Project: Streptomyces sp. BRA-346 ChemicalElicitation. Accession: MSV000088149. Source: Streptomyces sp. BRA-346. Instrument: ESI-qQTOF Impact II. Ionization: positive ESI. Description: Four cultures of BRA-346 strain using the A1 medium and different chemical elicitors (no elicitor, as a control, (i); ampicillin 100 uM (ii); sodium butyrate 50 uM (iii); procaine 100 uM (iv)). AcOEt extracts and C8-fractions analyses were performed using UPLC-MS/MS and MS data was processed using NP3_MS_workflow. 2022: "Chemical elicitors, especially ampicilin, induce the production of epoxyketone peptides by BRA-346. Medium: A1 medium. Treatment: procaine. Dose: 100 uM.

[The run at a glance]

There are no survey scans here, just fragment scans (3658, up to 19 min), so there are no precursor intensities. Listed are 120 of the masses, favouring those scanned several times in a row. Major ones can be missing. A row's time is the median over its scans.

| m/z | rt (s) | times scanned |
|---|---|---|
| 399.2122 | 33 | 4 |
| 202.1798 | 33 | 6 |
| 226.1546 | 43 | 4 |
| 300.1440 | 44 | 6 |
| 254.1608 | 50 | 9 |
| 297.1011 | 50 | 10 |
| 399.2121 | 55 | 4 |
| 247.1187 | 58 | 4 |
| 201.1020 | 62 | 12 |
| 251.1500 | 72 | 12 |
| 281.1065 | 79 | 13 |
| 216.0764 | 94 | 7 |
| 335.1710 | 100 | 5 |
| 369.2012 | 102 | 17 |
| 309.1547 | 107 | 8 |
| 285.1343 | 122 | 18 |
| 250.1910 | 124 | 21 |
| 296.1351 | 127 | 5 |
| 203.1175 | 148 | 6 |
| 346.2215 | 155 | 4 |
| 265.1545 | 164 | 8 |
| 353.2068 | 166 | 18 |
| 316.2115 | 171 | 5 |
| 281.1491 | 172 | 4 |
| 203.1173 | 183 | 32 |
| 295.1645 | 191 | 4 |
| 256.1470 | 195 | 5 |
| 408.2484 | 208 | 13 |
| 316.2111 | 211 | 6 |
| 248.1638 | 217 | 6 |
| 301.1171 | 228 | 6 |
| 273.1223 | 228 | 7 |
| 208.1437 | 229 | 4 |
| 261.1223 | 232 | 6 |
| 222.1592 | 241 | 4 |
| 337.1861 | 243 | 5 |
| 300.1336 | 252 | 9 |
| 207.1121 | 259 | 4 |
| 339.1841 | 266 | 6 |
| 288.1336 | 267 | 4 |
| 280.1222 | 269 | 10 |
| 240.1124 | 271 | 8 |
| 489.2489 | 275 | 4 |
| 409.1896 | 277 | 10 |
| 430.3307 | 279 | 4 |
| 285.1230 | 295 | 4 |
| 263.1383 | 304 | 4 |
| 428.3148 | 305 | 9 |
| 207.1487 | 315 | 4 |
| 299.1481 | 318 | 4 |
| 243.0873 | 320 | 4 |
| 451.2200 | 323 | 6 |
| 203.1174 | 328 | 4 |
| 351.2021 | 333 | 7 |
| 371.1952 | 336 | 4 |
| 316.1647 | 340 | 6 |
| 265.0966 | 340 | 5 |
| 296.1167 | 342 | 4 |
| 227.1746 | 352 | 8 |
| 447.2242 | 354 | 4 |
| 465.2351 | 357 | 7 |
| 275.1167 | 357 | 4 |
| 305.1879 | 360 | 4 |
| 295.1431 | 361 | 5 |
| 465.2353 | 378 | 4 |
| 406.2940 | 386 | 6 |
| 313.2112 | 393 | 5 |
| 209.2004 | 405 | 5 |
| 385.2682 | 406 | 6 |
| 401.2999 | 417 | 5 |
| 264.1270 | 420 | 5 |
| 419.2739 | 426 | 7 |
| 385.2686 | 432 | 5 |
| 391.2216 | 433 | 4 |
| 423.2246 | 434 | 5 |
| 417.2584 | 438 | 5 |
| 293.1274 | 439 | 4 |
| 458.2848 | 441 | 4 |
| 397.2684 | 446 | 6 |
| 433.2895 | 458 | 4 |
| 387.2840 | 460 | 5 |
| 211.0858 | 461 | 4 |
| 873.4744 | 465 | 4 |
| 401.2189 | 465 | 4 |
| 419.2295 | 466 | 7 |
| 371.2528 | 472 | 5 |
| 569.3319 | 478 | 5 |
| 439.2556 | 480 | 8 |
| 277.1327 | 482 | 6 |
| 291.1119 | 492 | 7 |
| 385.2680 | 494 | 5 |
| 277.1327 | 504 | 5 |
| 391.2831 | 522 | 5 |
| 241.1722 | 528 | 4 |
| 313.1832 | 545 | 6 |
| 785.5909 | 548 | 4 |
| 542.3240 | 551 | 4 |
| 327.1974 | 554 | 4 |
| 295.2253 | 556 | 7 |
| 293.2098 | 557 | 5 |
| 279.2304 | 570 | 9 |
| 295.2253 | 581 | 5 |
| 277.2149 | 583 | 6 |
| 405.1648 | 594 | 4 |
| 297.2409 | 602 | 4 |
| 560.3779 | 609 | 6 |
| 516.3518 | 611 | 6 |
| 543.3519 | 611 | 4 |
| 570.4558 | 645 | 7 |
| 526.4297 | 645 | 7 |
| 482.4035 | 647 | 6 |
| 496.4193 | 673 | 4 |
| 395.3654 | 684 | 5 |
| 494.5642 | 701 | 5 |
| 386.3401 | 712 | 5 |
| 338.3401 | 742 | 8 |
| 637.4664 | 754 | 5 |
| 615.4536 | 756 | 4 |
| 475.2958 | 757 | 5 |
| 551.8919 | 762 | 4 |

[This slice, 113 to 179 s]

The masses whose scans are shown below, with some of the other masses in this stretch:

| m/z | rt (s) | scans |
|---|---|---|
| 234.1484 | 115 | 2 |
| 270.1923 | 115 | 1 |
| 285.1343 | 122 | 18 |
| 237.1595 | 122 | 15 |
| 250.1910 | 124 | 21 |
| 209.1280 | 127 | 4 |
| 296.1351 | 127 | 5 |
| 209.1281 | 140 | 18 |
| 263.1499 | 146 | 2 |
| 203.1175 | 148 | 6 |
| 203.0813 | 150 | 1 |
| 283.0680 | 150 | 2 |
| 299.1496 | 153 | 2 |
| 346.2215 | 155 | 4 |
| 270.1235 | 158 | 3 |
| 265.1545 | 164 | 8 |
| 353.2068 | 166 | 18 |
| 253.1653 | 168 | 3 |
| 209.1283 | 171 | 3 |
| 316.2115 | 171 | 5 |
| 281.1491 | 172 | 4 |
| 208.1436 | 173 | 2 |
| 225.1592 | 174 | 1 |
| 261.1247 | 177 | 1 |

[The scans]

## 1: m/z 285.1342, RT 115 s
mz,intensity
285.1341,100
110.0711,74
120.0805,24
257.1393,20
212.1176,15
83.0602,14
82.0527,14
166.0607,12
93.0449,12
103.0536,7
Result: [M+H]+ of C15H16N4O2; probably CYCLO(-HIS-PHE), O=C1NC(Cc2cnc[nH]2)C(=O)NC1Cc1ccccc1 or a near isomer. Estimated probability 0.71. Likely class: Carboxylic acids and derivatives.
Assigned peaks: 285.1341 = precursor; 257.1393 = C14H17N4O+ (CO lost); 212.1176 = C13H14N3+ (C2H3NO2 lost); 166.0607 = C7H8N3O2+ (C8H9N lost); 120.0805 = C8H10N+ (C7H7N3O2 lost); 110.0711 = C5H8N3+ (C10H9NO2 lost); 103.0536 = C8H7+ (C7H10N4O2 lost); 93.0449 = C5H5N2+ (C10H12N2O2 lost); 83.0602 = C4H7N2+

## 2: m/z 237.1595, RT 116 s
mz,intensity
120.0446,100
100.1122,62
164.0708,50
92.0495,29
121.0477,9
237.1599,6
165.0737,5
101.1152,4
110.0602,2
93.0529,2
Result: Neutral formula C13H20N2O2 ([M+H]+); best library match Procaine, SMILES CCN(CC)CCOC(=O)c1ccc(N)cc1. Belongs to Benzene and substituted derivatives.
Assigned peaks: 237.1599 = precursor; 164.0708 = C9H10NO2+ (*CCOC(=O)c1ccc(N)cc1); 120.0446 = C7H6NO+ (*C(=O)c1ccc(N)cc1); 100.1122 = C6H14N+ (C7H7NO2 lost); 92.0495 = C6H6N+ (C7H15NO2 lost)

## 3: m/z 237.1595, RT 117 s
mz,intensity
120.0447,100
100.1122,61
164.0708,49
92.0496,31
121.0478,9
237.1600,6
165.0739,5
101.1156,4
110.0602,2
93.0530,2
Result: C13H20N2O2, seen as [M+H]+. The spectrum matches Procaine, c1cc(C(=O)OCCN(CC)CC)ccc1N (MSI level 2).
Assigned peaks: 237.1600 = precursor; 164.0708 = C9H10NO2+ (*CCOC(=O)c1ccc(N)cc1); 120.0447 = C7H6NO+ (*C(=O)c1ccc(N)cc1); 100.1122 = C6H14N+ (C7H7NO2 lost); 92.0496 = C6H6N+ (C7H15NO2 lost)

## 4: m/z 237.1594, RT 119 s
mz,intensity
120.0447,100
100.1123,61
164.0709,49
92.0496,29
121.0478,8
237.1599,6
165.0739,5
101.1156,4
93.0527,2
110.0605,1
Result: Level 2: Procaine | C13H20N2O2 | [M+H]+ | CCN(CC)CCOC(=O)c1ccc(N)cc1.
Assigned peaks: 237.1599 = precursor; 164.0709 = C9H10NO2+ (*CCOC(=O)c1ccc(N)cc1); 120.0447 = C7H6NO+ (*C(=O)c1ccc(N)cc1); 100.1123 = C6H14N+ (C7H7NO2 lost); 92.0496 = C6H6N+ (C7H15NO2 lost)

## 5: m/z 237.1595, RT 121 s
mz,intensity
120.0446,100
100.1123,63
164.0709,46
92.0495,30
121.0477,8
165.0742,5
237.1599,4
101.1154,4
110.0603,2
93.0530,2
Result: C13H20N2O2, seen as [M+H]+. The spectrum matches Procaine, CCN(CC)CCOC(=O)c1ccc(N)cc1 (MSI level 2).
Assigned peaks: 237.1599 = precursor; 164.0709 = C9H10NO2+ (*CCOC(=O)c1ccc(N)cc1); 120.0446 = C7H6NO+ (*C(=O)c1ccc(N)cc1); 100.1123 = C6H14N+ (C7H7NO2 lost); 92.0495 = C6H6N+ (C7H15NO2 lost)

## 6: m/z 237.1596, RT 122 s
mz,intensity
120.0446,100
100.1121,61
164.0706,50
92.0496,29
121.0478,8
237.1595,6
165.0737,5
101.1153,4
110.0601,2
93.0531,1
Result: Putatively Procaine (C13H20N2O2, [M+H]+): CCN(CC)CCOC(=O)c1ccc(N)cc1.
Assigned peaks: 237.1595 = precursor; 164.0706 = C9H10NO2+ (*CCOC(=O)c1ccc(N)cc1); 120.0446 = C7H6NO+ (*C(=O)c1ccc(N)cc1); 100.1121 = C6H14N+ (C7H7NO2 lost); 92.0496 = C6H6N+ (C7H15NO2 lost)

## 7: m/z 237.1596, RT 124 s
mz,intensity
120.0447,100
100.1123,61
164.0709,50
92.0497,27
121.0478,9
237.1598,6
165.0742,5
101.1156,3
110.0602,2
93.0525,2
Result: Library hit: Procaine; C13H20N2O2; [M+H]+; CCN(CC)CCOC(=O)c1ccc(N)cc1.
Assigned peaks: 237.1598 = precursor; 164.0709 = C9H10NO2+ (*CCOC(=O)c1ccc(N)cc1); 120.0447 = C7H6NO+ (*C(=O)c1ccc(N)cc1); 100.1123 = C6H14N+ (C7H7NO2 lost); 92.0497 = C6H6N+ (C7H15NO2 lost)

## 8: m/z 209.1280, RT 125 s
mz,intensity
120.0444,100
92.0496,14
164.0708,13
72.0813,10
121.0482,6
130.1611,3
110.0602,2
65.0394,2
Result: Ion formula C11H17N2O2+; adduct and structure open. Estimated probability 0.98. Likely class: Benzene and substituted derivatives.
Assigned peaks: 164.0708 = C9H10NO2+ (C2H7N lost); 120.0444 = C7H6NO+ (C4H11NO lost); 92.0496 = C6H6N+ (C5H11NO2 lost); 72.0813 = C4H10N+ (C7H7NO2 lost)

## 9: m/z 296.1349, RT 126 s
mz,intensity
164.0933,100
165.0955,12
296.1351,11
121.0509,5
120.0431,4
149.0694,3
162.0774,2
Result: N6,N6-Dimethyladenosine, C12H17N5O4, [M+H]+, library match (level 2). SMILES CN(C)c1ncnc2c1ncn2C1OC(CO)C(O)C1O.
Assigned peaks: 296.1351 = precursor; 164.0933 = C7H10N5+ (*n1cnc2c(N(C)C)ncnc21); 162.0774 = C7H8N5+ (*n1cnc2c(N(C)C)ncnc21); 121.0509 = C5H5N4+ (C7H13NO4 lost); 120.0431 = C7H6NO+ (C5H12N4O3 lost)

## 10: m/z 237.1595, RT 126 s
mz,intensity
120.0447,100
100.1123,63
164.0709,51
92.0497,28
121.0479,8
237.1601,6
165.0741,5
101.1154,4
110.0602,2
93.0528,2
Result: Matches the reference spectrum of Procaine. Formula C13H20N2O2, ion [M+H]+, structure CCN(CC)CCOC(=O)c1ccc(N)cc1. Compound class: Benzenoids / Benzene and substituted derivatives.
Assigned peaks: 237.1601 = precursor; 164.0709 = C9H10NO2+ (*CCOC(=O)c1ccc(N)cc1); 120.0447 = C7H6NO+ (*C(=O)c1ccc(N)cc1); 100.1123 = C6H14N+ (C7H7NO2 lost); 92.0497 = C6H6N+ (C7H15NO2 lost)

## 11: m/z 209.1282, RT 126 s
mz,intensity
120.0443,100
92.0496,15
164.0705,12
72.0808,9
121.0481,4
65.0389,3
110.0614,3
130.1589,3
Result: Ion formula C11H17N2O2+; adduct and structure open. Estimated probability 0.98. Likely class: Benzene and substituted derivatives.
Assigned peaks: 164.0705 = C9H10NO2+ (C2H7N lost); 120.0443 = C7H6NO+ (C4H11NO lost); 92.0496 = C6H6N+ (C5H11NO2 lost); 72.0808 = C4H10N+ (C7H7NO2 lost)

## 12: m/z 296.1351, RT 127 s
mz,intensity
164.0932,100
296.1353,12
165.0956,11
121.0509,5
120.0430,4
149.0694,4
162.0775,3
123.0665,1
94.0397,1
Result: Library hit: N6,N6-Dimethyladenosine; C12H17N5O4; [M+H]+; CN(C)c1ncnc2c1ncn2C1OC(CO)C(O)C1O. Class: Nucleosides, nucleotides, and analogues > Purine nucleosides.
Assigned peaks: 296.1353 = precursor; 164.0932 = C7H10N5+ (*n1cnc2c(N(C)C)ncnc21); 162.0775 = C7H8N5+ (*n1cnc2c(N(C)C)ncnc21); 123.0665 = C5H7N4+ (C7H11NO4 lost); 121.0509 = C5H5N4+ (C7H13NO4 lost); 94.0397 = C4H4N3+

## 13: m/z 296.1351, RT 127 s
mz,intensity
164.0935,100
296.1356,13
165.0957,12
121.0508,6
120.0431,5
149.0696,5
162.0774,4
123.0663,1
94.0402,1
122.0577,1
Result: Neutral formula C12H17N5O4 ([M+H]+); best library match N6,N6-Dimethyladenosine, SMILES CN(C)c1ncnc2c1ncn2C1OC(CO)C(O)C1O. Belongs to Purine nucleosides.
Assigned peaks: 296.1356 = precursor; 164.0935 = C7H10N5+ (*n1cnc2c(N(C)C)ncnc21); 162.0774 = C7H8N5+ (*n1cnc2c(N(C)C)ncnc21); 149.0696 = C8H9N2O+ (C4H9N3O3 lost); 123.0663 = C5H7N4+ (C7H11NO4 lost); 121.0508 = C5H5N4+ (C7H13NO4 lost); 120.0431 = C7H6NO+ (C5H12N4O3 lost); 94.0402 = C4H4N3+

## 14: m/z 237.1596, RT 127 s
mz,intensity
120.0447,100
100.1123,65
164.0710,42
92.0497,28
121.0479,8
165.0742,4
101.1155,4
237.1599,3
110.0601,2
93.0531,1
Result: Level 2: Procaine | C13H20N2O2 | [M+H]+ | CCN(CC)CCOC(=O)c1ccc(N)cc1.
Assigned peaks: 237.1599 = precursor; 164.0710 = C9H10NO2+ (*CCOC(=O)c1ccc(N)cc1); 120.0447 = C7H6NO+ (*C(=O)c1ccc(N)cc1); 100.1123 = C6H14N+ (C7H7NO2 lost); 92.0497 = C6H6N+ (C7H15NO2 lost)

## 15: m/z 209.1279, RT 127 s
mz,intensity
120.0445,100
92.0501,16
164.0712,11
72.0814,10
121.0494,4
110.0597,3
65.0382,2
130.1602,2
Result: Ion formula C11H17N2O2+; adduct and structure open. Estimated probability 0.98. Likely class: Benzene and substituted derivatives.
Assigned peaks: 164.0712 = C9H10NO2+ (C2H7N lost); 120.0445 = C7H6NO+ (C4H11NO lost); 92.0501 = C6H6N+ (C5H11NO2 lost); 72.0814 = C4H10N+ (C7H7NO2 lost)

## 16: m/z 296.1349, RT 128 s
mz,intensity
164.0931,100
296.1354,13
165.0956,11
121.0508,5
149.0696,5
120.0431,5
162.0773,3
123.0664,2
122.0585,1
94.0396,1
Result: Putatively N6,N6-Dimethyladenosine (C12H17N5O4, [M+H]+): CN(C)c1ncnc2c1ncn2C1OC(CO)C(O)C1O.
Assigned peaks: 296.1354 = precursor; 164.0931 = C7H10N5+ (*n1cnc2c(N(C)C)ncnc21); 162.0773 = C7H8N5+ (*n1cnc2c(N(C)C)ncnc21); 149.0696 = C8H9N2O+ (C4H9N3O3 lost); 123.0664 = C5H7N4+ (C7H11NO4 lost); 121.0508 = C5H5N4+ (C7H13NO4 lost); 120.0431 = C7H6NO+ (C5H12N4O3 lost); 94.0396 = C4H4N3+

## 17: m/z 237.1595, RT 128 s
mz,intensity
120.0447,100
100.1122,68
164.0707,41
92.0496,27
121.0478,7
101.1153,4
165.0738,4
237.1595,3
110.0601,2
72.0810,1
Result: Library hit: Procaine; C13H20N2O2; [M+H]+; CCN(CC)CCOC(=O)c1ccc(N)cc1. (Benzene and substituted derivatives).
Assigned peaks: 237.1595 = precursor; 164.0707 = C9H10NO2+ (*CCOC(=O)c1ccc(N)cc1); 120.0447 = C7H6NO+ (*C(=O)c1ccc(N)cc1); 100.1122 = C6H14N+ (C7H7NO2 lost); 92.0496 = C6H6N+ (C7H15NO2 lost); 72.0810 = C4H10N+ (*N(CC)CC)

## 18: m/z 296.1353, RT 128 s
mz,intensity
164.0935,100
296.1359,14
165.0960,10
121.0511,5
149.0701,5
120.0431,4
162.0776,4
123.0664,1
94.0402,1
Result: N6,N6-Dimethyladenosine, C12H17N5O4, [M+H]+, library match (level 2). SMILES CN(C)c1ncnc2c1ncn2C1OC(CO)C(O)C1O.
Assigned peaks: 296.1359 = precursor; 164.0935 = C7H10N5+ (*n1cnc2c(N(C)C)ncnc21); 162.0776 = C7H8N5+ (*n1cnc2c(N(C)C)ncnc21); 149.0701 = C8H9N2O+ (C4H9N3O3 lost); 123.0664 = C5H7N4+ (C7H11NO4 lost); 121.0511 = C5H5N4+ (C7H13NO4 lost); 120.0431 = C7H6NO+ (C5H12N4O3 lost); 94.0402 = C4H4N3+

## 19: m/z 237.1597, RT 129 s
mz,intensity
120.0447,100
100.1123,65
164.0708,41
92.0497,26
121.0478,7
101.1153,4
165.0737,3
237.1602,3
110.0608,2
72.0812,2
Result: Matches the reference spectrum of Procaine. Formula C13H20N2O2, ion [M+H]+, structure CCN(CC)CCOC(=O)c1ccc(N)cc1.
Assigned peaks: 237.1602 = precursor; 164.0708 = C9H10NO2+ (*CCOC(=O)c1ccc(N)cc1); 120.0447 = C7H6NO+ (*C(=O)c1ccc(N)cc1); 100.1123 = C6H14N+ (C7H7NO2 lost); 92.0497 = C6H6N+ (C7H15NO2 lost); 72.0812 = C4H10N+ (*N(CC)CC)

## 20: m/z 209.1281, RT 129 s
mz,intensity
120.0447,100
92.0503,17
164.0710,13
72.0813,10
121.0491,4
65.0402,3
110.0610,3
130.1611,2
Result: Ion formula C11H17N2O2+; adduct and structure open. Estimated probability 0.98.
Assigned peaks: 164.0710 = C9H10NO2+ (C2H7N lost); 120.0447 = C7H6NO+ (C4H11NO lost); 92.0503 = C6H6N+ (C5H11NO2 lost); 72.0813 = C4H10N+ (C7H7NO2 lost)

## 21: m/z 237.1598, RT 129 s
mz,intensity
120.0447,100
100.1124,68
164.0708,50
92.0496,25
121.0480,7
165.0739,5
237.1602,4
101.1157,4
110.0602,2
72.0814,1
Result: Neutral formula C13H20N2O2 ([M+H]+); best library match Procaine, SMILES CCN(CC)CCOC(=O)c1ccc(N)cc1.
Assigned peaks: 237.1602 = precursor; 164.0708 = C9H10NO2+ (*CCOC(=O)c1ccc(N)cc1); 120.0447 = C7H6NO+ (*C(=O)c1ccc(N)cc1); 100.1124 = C6H14N+ (C7H7NO2 lost); 92.0496 = C6H6N+ (C7H15NO2 lost); 72.0814 = C4H10N+ (*N(CC)CC)

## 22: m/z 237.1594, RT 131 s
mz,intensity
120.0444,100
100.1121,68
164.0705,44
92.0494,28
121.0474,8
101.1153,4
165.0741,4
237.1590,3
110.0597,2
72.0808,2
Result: [M+H]+ of Procaine (C13H20N2O2); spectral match. CCN(CC)CCOC(=O)c1ccc(N)cc1.
Assigned peaks: 237.1590 = precursor; 164.0705 = C9H10NO2+ (*CCOC(=O)c1ccc(N)cc1); 120.0444 = C7H6NO+ (*C(=O)c1ccc(N)cc1); 100.1121 = C6H14N+ (C7H7NO2 lost); 92.0494 = C6H6N+ (C7H15NO2 lost); 72.0808 = C4H10N+ (*N(CC)CC)

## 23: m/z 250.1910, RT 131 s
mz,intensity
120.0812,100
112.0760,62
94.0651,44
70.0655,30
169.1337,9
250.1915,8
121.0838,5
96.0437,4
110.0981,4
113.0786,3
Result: Ion C14H24N3O+, likely [M+H]+ of C14H23N3O; structure open. Estimated probability 0.78.
Assigned peaks: 250.1915 = precursor; 169.1337 = C9H17N2O+ (C5H7N lost); 120.0812 = C8H10N+ (C6H14N2O lost); 112.0760 = C6H10NO+ (C8H14N2 lost); 94.0651 = C6H8N+ (C8H16N2O lost); 70.0655 = C4H8N+ (C10H16N2O lost)

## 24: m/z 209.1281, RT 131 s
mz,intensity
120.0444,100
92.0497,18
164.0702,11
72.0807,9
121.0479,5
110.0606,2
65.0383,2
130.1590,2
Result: Ion formula C11H17N2O2+; adduct and structure open. Estimated probability 0.98. Likely class: Benzene and substituted derivatives.
Assigned peaks: 164.0702 = C9H10NO2+ (C2H7N lost); 120.0444 = C7H6NO+ (C4H11NO lost); 92.0497 = C6H6N+ (C5H11NO2 lost); 72.0807 = C4H10N+ (C7H7NO2 lost)

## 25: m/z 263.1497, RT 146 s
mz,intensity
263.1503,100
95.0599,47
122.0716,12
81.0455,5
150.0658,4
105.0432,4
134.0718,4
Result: Formula candidates: C13H19N4O2+, score 0.69. Under C13H19N4O2+: assigned product ions: 150.0658 C7H8N3O+, 134.0718 C7H8N3+, 122.0716 C6H8N3+, 105.0432 C6H5N2+, 95.0599 C5H7N2+, 81.0455 C4H5N2+.

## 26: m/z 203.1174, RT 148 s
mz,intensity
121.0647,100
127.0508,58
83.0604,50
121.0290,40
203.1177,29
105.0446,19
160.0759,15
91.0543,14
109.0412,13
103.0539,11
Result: Ion formula C12H15N2O+; adduct and structure open. Estimated probability 0.98.
Assigned peaks: 203.1177 = precursor; 160.0759 = C10H10NO+ (C2H5N lost); 121.0647 = C8H9O+ (C4H6N2 lost); 105.0446 = C6H5N2+ (C6H10O lost); 103.0539 = C8H7+ (C4H8N2O lost); 91.0543 = C7H7+ (C5H8N2O lost); 83.0604 = C4H7N2+ (C8H8O lost)

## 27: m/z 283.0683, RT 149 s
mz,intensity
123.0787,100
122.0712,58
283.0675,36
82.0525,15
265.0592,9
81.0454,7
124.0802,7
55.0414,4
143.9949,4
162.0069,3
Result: Ion C11H15N4OS2+, likely [M+H]+ of C11H14N4OS2; structure open. Estimated probability 0.92.
Possible structures for C11H14N4OS2 [M+H]+ (probability): Cc1ncc(Cn2c(C)c(CO)sc2=S)c(N)n1 (in silico) (0.23); none of these (0.77)
Assigned peaks: 283.0675 = precursor; 123.0787 = C6H9N3+•; 122.0712 = C6H8N3+ (C5H7NOS2 lost); 81.0454 = C4H5N2+

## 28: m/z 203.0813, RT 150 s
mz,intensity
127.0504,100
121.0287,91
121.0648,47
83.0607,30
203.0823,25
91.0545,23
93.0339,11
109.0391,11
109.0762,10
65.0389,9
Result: Ion formula C11H11N2O2+; adduct and structure open. Estimated probability 0.90.
Assigned peaks: 203.0823 = precursor; 127.0504 = C5H7N2O2+ (C6H4 lost); 121.0648 = C8H9O+ (C3H2N2O lost); 121.0287 = C7H5O2+ (C4H6N2 lost); 109.0391 = C5H5N2O+ (C6H6O lost); 93.0339 = C6H5O+ (C5H6N2O lost); 91.0545 = C7H7+ (C4H4N2O2 lost); 83.0607 = C4H7N2+ (C7H4O2 lost); 65.0389 = C5H5+ (C6H6N2O2 lost)

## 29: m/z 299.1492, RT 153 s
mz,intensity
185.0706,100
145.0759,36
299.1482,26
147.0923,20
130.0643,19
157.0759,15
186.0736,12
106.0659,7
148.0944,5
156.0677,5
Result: Tentative composition C16H19N4O2+. Estimated probability 0.59.
Assigned peaks: 299.1482 = precursor; 185.0706 = C11H9N2O+ (C5H10N2O lost); 157.0759 = C10H9N2+ (C6H10N2O2 lost); 147.0923 = C9H11N2+ (C7H8N2O2 lost); 145.0759 = C9H9N2+ (C7H10N2O2 lost); 130.0643 = C9H8N+ (C7H11N3O2 lost); 106.0659 = C7H8N+ (C9H11N3O2 lost)

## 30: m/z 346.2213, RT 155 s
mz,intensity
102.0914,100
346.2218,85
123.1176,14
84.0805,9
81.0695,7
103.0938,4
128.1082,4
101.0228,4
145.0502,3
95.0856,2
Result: Ion C17H32NO6+, likely [M+H]+ of C17H31NO6; structure open. Estimated probability 0.99.
Possible structures for C17H31NO6 [M+H]+ (probability): CC1(C)CC(OC(=O)CCC(=O)OCCO)CC(C)(C)N1CCO (in silico) (0.16); CC1(C)CC(OCCOC(=O)CCC(=O)O)CC(C)(C)N1CCO (in silico) (0.05); none of these (0.79)
Assigned peaks: 346.2218 = precursor; 123.1176 = C9H15+; 102.0914 = C5H12NO+; 84.0805 = C5H10N+; 81.0695 = C6H9+

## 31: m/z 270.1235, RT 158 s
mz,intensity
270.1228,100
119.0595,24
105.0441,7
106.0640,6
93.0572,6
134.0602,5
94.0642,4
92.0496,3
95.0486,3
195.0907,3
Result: Ion C15H16N3O2+, likely [M+H]+ of C15H15N3O2; structure open. Estimated probability 0.86.
Possible structures for C15H15N3O2 [M+H]+ (probability): NC(=NOCC(=O)Nc1ccccc1)c1ccccc1 (0.18); none of these (0.82)
Assigned peaks: 270.1228 = precursor; 195.0907 = C13H11N2+ (C2H5NO2 lost); 134.0602 = C8H8NO+ (C7H8N2O lost); 119.0595 = C7H7N2+ (C8H9NO2 lost); 106.0640 = C7H8N+ (C8H8N2O2 lost); 105.0441 = C6H5N2+ (C9H11NO2 lost); 95.0486 = C6H7O+ (C9H9N3O lost); 94.0642 = C6H8N+ (C9H8N2O2 lost); 93.0572 = C6H7N+•; 92.0496 = C6H6N+ (C9H10N2O2 lost)

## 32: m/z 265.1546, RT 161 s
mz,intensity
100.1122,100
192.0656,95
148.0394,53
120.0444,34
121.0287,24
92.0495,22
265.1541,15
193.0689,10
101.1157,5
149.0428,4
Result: Tentatively 2-(diethylamino)ethyl 4-formamidobenzoate, CCN(CC)CCOC(=O)c1ccc(NC=O)cc1 (C14H20N2O3, [M+H]+). Estimated probability 0.68.
Possible structures for C14H20N2O3 [M+H]+ (probability): 2-(diethylamino)ethyl 4-formamidobenzoate, CCN(CC)CCOC(=O)c1ccc(NC=O)cc1 (0.68); none of these (0.32)
Assigned peaks: 265.1541 = precursor; 192.0656 = C10H10NO3+ (C4H11N lost); 148.0394 = C8H6NO2+ (C6H15NO lost); 121.0287 = C7H5O2+ (C7H16N2O lost); 120.0444 = C7H6NO+ (C7H15NO2 lost); 100.1122 = C6H14N+ (C8H7NO3 lost); 92.0495 = C6H6N+ (C8H15NO3 lost)

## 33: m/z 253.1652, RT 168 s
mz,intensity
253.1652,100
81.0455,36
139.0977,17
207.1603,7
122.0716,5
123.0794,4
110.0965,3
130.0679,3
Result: Tentative composition C12H21N4O2+. Estimated probability 0.51.
Assigned peaks: 253.1652 = precursor; 207.1603 = C11H19N4+ (CH2O2 lost); 139.0977 = C6H11N4+ (C6H10O2 lost); 123.0794 = C8H11O+ (C4H10N4O lost); 122.0716 = C6H8N3+ (C6H13NO2 lost); 110.0965 = C7H12N+ (C5H9N3O2 lost); 81.0455 = C4H5N2+ (C8H16N2O2 lost)

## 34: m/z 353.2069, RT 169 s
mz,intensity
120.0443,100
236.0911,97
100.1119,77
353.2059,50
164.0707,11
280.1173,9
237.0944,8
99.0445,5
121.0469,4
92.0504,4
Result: Ion C18H29N2O5+, likely [M+H]+ of C18H28N2O5; structure open. Estimated probability 0.95. Likely class: Benzene and substituted derivatives.
Assigned peaks: 353.2059 = precursor; 280.1173 = C14H18NO5+ (C4H11N lost); 236.0911 = C12H14NO4+ (C6H15NO lost); 164.0707 = C9H10NO2+ (C9H19NO3 lost); 120.0443 = C7H6NO+; 100.1119 = C6H14N+; 99.0445 = C5H7O2+; 92.0504 = C6H6N+

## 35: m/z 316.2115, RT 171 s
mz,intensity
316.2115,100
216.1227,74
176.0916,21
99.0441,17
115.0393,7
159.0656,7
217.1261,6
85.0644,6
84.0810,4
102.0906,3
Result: Tentatively COC(=O)CCC(=O)OCCN1C(C)(C)CC(O)CC1(C)C (C16H29NO5, [M+H]+). Estimated probability 0.65.
Possible structures for C16H29NO5 [M+H]+ (probability): COC(=O)CCC(=O)OCCN1C(C)(C)CC(O)CC1(C)C (0.65); C=C(CC(=O)OC)OOCCN1C(C)(C)CC(O)CC1(C)C (0.06); COC(=O)CCC(=O)OCCN1C(C)(C)CCC(O)C1(C)C (0.03); none of these (0.26)
Assigned peaks: 316.2115 = precursor; 216.1227 = C10H18NO4+ (C6H12O lost); 176.0916 = C7H14NO4+ (C9H16O lost); 159.0656 = C7H11O4+ (C9H19NO lost); 115.0393 = C5H7O3+; 99.0441 = C5H7O2+; 85.0644 = C5H9O+; 84.0810 = C5H10N+

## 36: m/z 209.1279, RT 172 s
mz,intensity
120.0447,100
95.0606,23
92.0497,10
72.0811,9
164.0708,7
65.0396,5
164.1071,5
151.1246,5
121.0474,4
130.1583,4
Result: Ion formula C11H17N2O2+; adduct and structure open. Estimated probability 0.98. Likely class: Benzene and substituted derivatives.
Assigned peaks: 164.1071 = C10H14NO+ (CH3NO lost); 164.0708 = C9H10NO2+ (C2H7N lost); 120.0447 = C7H6NO+ (C4H11NO lost); 95.0606 = C5H7N2+ (C6H10O2 lost); 92.0497 = C6H6N+ (C5H11NO2 lost); 72.0811 = C4H10N+ (C7H7NO2 lost)

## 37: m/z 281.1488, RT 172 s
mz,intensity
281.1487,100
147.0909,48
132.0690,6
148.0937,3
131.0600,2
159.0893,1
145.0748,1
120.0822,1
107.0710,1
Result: Tentative composition C14H21N2O4+. Estimated probability 0.55.
Possible structures for C14H20N2O4 [M+H]+ (probability): Cc1cc2ncn(CC(O)C(O)C(O)CO)c2cc1C (in silico) (0.19); none of these (0.81)
Assigned peaks: 281.1487 = precursor; 147.0909 = C9H11N2+ (C5H10O4 lost); 132.0690 = C8H8N2+•; 131.0600 = C8H7N2+ (C6H14O4 lost)

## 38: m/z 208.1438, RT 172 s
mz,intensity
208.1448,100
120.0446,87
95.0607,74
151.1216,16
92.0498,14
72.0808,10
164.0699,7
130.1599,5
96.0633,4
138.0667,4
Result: Ion C11H18N3O+, likely [M+H]+ of C11H17N3O; structure open. Estimated probability 0.74.
Possible structures for C11H17N3O [M+H]+ (probability): 2-amino-N-(4-aminobutyl)benzamide, NCCCCNC(=O)c1ccccc1N (0.12); 4-amino-N-(4-aminobutyl)benzamide, NCCCCNC(=O)c1ccc(N)cc1 (in silico) (0.03); NCCCCNC(=O)Cc1ccccn1 (in silico) (0.03); none of these (0.82)
Assigned peaks: 208.1448 = precursor; 151.1216 = C9H15N2+ (C2H3NO lost); 138.0667 = C6H8N3O+ (C5H10 lost); 120.0446 = C7H6NO+ (C4H12N2 lost); 95.0607 = C5H7N2+ (C6H11NO lost); 92.0498 = C6H6N+ (C5H12N2O lost); 72.0808 = C4H10N+ (C7H8N2O lost)

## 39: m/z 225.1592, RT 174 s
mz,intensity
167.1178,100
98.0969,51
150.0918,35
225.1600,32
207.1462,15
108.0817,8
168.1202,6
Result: Ion C12H21N2O2+, likely [M+H]+ of C12H20N2O2; structure open. Estimated probability 0.70.
Assigned peaks: 225.1600 = precursor; 167.1178 = C9H15N2O+ (C3H6O lost); 150.0918 = C9H12NO+ (C3H9NO lost); 98.0969 = C6H12N+ (C6H9NO2 lost)

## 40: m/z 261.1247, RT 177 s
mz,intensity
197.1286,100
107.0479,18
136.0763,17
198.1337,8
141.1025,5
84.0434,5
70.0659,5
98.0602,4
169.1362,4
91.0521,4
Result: Tentative composition C14H17N2O3+.

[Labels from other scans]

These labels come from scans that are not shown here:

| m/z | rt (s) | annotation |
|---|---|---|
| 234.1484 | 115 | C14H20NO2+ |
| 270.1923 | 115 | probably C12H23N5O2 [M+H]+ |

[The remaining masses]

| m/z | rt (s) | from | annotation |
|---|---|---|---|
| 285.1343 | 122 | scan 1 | likely CYCLO(-HIS-PHE) or an isomer, C15H16N4O2 [M+H]+ |
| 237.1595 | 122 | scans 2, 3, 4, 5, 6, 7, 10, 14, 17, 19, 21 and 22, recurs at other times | putatively Procaine, C13H20N2O2 [M+H]+ (perhaps background, or a peak's tail) |
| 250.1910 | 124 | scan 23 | probably C14H23N3O [M+H]+ |
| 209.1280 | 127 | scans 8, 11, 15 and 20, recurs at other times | C11H17N2O2+ (perhaps background, or a peak's tail) |
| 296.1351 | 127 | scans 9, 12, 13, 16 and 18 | putatively N6,N6-Dimethyladenosine, C12H17N5O4 [M+H]+ |
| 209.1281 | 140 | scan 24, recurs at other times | C11H17N2O2+ (perhaps background, or a peak's tail) |
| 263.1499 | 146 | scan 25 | unlabelled |
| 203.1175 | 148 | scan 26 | C12H15N2O+ |
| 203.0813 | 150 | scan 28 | C11H11N2O2+ |
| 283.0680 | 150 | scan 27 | probably C11H14N4OS2 [M+H]+ |
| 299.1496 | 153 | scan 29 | tentatively C16H19N4O2+ |
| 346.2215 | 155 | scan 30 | probably C17H31NO6 [M+H]+ |
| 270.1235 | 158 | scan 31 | probably C15H15N3O2 [M+H]+ |
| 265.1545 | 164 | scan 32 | tentatively 2-(diethylamino)ethyl 4-formamidobenzoate, C14H20N2O3 [M+H]+ |
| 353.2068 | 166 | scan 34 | probably C18H28N2O5 [M+H]+ |
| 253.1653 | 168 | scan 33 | tentatively C12H21N4O2+ |
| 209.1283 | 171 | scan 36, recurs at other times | C11H17N2O2+ (perhaps background, or a peak's tail) |
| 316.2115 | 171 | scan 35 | tentatively COC(=O)CCC(=O)OCCN1C(C)(C)CC(O)CC1(C)C, C16H29NO5 [M+H]+, usually a lab contaminant |
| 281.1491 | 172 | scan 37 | tentatively C14H21N2O4+ |
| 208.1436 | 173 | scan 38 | probably C11H17N3O [M+H]+ |
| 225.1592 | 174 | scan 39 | probably C12H20N2O2 [M+H]+ |
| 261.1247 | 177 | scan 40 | tentatively C14H17N2O3+ |